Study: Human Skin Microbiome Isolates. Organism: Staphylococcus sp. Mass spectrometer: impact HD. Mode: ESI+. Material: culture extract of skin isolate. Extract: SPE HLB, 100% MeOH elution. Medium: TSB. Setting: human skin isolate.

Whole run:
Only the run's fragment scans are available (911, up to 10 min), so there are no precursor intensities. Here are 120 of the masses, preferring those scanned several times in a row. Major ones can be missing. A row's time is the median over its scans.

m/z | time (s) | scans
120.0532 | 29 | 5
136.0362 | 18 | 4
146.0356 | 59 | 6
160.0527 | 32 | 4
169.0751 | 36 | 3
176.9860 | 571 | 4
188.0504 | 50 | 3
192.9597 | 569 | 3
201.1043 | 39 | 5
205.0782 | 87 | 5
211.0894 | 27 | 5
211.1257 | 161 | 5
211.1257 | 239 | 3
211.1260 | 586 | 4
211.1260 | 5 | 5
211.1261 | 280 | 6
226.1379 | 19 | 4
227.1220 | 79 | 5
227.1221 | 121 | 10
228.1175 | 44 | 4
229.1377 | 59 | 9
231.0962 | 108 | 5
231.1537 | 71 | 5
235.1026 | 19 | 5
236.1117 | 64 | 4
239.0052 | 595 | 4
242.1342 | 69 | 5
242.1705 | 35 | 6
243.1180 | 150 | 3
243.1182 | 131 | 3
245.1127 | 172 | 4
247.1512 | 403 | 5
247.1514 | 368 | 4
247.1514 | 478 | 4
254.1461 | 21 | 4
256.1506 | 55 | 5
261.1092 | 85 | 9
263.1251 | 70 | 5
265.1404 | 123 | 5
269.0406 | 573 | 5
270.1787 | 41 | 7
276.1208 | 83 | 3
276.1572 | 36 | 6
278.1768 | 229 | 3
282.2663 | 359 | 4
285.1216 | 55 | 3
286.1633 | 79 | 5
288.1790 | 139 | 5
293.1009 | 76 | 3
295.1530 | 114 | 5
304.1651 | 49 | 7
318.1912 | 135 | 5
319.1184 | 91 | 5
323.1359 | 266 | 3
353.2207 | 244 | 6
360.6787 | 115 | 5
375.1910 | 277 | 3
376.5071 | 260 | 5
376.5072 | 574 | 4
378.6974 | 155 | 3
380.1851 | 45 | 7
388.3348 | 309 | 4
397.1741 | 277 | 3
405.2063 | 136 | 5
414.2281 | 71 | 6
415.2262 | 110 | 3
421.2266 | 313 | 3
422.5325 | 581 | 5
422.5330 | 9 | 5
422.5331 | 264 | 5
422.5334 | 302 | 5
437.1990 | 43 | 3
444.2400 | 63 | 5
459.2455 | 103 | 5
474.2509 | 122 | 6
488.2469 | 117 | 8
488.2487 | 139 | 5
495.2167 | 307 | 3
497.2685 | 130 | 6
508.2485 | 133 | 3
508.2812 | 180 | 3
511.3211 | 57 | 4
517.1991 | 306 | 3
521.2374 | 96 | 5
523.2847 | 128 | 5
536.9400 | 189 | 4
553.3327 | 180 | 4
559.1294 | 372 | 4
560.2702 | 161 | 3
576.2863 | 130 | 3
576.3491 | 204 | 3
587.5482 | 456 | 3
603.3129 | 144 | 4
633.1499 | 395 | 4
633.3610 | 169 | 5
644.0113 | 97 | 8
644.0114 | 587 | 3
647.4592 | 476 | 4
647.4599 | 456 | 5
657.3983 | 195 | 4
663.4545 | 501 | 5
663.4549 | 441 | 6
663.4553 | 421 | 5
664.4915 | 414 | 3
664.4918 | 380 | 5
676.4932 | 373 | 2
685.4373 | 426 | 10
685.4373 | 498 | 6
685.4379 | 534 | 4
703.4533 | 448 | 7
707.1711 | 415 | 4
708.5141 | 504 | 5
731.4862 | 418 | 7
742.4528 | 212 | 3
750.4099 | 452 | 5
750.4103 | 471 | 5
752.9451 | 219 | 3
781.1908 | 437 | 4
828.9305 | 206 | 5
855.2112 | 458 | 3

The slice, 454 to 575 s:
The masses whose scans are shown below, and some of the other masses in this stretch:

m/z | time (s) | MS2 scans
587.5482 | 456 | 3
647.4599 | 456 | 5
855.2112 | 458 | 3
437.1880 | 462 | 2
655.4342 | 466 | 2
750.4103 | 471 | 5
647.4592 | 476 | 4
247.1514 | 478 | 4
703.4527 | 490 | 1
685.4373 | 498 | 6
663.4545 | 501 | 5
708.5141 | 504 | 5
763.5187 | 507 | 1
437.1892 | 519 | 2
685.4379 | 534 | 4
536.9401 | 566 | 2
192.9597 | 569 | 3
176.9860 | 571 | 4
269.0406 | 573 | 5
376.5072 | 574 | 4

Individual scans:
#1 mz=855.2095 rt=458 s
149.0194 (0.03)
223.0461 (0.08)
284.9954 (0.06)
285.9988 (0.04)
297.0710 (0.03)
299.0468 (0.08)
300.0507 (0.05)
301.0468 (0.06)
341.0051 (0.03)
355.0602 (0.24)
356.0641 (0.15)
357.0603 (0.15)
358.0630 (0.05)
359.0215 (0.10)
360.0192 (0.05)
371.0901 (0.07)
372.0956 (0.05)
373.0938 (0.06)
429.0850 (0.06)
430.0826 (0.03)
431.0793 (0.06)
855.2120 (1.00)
Ion formula probably C42H40NaO18+. A better scan would help confirm this. Confidence 0.71.
Annotated peaks:
  301.0468: C17H10NaO4+
  357.0603: C18H13O8+
  359.0215: C11H12NaO12+
  372.0956: C21H17NaO5+•
  429.0850: C12H22NaO15+
  431.0793: C15H20NaO13+
  855.2120: precursor

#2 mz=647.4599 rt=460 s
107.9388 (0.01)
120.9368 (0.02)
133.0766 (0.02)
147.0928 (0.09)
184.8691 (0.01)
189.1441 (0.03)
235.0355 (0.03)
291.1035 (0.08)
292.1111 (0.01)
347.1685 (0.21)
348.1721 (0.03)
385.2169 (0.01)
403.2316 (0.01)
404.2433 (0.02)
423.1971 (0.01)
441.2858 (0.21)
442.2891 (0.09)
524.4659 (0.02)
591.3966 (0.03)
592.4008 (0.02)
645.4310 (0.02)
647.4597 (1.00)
The ion is C42H64O3P+. A better scan would help confirm this.

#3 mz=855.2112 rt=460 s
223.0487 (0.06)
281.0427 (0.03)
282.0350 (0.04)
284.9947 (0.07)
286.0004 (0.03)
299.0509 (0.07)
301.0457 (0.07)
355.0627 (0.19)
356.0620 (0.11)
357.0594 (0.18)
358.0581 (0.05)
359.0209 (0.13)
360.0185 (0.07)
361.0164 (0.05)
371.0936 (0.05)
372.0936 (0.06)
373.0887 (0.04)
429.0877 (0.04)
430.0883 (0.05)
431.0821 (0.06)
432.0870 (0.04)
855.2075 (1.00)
Ion formula probably C42H40NaO18+. A better scan would help confirm this. Confidence 0.78.
Annotated peaks:
  281.0427: C14H10NaO5+
  282.0350: C10H11NaO8+•
  355.0627: C13H16NaO10+
  357.0594: C18H13O8+
  359.0209: C11H12NaO12+
  361.0164: C14H10NaO10+
  371.0936: C14H20NaO10+
  373.0887: C17H18NaO8+
  432.0870: C15H21NaO13+•
  855.2075: precursor

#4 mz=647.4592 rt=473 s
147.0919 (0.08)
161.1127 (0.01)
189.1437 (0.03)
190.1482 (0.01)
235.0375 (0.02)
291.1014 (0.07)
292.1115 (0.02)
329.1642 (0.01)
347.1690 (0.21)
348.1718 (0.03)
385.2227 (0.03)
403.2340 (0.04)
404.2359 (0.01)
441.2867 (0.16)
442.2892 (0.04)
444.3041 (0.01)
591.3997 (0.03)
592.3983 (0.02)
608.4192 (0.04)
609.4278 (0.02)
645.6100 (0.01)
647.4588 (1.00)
Ion formula probably C42H64O3P+. This spectrum alone may not be enough to confirm it.

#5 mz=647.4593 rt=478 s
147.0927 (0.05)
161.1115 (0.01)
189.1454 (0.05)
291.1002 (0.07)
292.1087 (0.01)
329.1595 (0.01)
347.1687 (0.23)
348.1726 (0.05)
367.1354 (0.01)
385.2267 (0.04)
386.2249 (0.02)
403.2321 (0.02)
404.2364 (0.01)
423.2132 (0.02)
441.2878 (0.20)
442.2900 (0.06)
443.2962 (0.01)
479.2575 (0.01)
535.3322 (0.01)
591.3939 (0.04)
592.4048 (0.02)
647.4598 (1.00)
Ion formula probably C42H64O3P+. This spectrum alone may not be enough to confirm it.

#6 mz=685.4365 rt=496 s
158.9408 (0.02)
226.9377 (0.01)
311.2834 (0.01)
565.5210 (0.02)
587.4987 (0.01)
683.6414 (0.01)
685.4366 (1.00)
The ion is C42H63NaO4P+. Another ion of the same compound would help confirm this.

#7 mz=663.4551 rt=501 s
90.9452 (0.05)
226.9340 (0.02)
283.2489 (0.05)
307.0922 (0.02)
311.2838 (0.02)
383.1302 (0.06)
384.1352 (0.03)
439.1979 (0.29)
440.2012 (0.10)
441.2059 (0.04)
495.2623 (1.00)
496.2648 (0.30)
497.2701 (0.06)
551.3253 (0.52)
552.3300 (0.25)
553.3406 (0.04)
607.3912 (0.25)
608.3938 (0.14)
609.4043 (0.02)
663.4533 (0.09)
The ion is C42H64O4P+. A better scan would help confirm this.

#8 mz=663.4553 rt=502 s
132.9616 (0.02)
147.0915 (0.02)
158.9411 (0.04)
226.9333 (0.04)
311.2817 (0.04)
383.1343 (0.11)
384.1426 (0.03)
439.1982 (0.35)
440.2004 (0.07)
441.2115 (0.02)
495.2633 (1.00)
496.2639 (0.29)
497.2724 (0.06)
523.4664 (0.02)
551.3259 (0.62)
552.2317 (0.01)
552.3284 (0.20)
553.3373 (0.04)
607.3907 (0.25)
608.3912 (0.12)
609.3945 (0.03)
The ion is C42H64O4P+. A better scan would help confirm this.

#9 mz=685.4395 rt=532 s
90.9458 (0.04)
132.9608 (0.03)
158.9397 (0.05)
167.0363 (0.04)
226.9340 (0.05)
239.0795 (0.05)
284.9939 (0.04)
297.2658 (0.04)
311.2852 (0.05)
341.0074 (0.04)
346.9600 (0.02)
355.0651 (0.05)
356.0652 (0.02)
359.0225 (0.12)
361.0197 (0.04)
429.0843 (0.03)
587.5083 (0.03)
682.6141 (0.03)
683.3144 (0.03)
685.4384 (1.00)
Ion formula probably C42H63NaO4P+. Another ion of the same compound would help confirm this.

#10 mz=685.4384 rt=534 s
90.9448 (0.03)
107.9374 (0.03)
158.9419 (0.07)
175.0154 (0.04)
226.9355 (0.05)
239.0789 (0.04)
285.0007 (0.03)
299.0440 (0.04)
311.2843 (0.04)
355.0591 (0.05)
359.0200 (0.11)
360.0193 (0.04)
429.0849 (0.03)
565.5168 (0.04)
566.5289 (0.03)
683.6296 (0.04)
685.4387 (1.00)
Ion formula probably C42H63NaO4P+. Another ion of the same compound would help confirm this.

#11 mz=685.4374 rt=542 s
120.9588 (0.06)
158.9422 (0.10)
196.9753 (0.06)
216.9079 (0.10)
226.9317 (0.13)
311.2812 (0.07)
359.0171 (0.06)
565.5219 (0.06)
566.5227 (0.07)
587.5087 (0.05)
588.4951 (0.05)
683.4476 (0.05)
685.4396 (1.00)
Ion formula probably C42H63NaO4P+. Another ion of the same compound would help confirm this.

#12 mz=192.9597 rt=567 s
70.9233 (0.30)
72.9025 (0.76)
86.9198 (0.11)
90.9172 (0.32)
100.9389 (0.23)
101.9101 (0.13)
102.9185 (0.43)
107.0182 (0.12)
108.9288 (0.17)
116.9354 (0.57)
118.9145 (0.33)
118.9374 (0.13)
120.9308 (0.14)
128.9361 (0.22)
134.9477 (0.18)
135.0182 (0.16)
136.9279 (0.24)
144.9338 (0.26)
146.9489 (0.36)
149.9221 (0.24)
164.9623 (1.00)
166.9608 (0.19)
Reads as inorganic or metal-containing ion. Confidence 0.80.

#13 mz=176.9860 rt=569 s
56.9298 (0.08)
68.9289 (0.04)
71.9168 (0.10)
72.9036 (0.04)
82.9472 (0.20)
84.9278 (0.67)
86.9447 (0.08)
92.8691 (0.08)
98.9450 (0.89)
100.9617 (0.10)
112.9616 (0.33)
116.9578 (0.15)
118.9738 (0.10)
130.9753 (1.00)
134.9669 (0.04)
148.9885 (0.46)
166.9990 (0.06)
Reads as inorganic or metal-containing ion. Confidence 0.80.

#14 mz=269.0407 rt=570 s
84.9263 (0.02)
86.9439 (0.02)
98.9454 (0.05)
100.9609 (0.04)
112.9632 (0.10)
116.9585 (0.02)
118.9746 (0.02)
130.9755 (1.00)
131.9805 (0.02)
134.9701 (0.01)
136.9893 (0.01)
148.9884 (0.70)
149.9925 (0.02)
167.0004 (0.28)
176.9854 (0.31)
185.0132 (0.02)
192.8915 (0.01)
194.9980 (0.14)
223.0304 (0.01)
Reads as inorganic or metal-containing ion. Confidence 0.80.

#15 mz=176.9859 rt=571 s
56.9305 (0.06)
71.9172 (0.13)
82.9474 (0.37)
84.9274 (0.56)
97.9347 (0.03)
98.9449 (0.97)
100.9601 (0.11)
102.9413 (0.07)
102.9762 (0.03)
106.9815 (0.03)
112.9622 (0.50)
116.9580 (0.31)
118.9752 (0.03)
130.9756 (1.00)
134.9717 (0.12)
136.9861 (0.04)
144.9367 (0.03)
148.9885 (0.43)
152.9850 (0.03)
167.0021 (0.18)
Reads as inorganic or metal-containing ion. Confidence 0.80.

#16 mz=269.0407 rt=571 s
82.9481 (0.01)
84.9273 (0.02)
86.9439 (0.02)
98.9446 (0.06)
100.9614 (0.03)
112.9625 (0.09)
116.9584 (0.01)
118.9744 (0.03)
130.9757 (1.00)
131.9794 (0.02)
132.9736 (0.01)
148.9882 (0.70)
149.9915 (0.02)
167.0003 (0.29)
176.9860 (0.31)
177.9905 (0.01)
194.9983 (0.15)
Reads as inorganic or metal-containing ion. Confidence 0.80.

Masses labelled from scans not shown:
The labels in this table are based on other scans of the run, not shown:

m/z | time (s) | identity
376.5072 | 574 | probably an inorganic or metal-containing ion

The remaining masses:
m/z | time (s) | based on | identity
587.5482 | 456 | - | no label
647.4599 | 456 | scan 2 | probably C42H64O3P+
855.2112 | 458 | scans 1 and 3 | tentatively C42H40NaO18+
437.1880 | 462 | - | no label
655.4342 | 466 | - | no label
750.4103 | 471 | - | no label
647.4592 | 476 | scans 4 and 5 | tentatively C42H64O3P+
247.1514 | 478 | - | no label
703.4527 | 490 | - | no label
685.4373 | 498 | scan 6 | probably C42H63NaO4P+
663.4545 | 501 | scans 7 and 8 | probably C42H64O4P+
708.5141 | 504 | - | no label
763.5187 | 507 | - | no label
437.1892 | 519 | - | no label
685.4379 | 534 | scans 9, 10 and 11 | tentatively C42H63NaO4P+
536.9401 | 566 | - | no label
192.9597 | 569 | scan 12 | probably an inorganic or metal-containing ion
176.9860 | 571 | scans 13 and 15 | probably an inorganic or metal-containing ion
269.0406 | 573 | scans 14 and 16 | probably an inorganic or metal-containing ion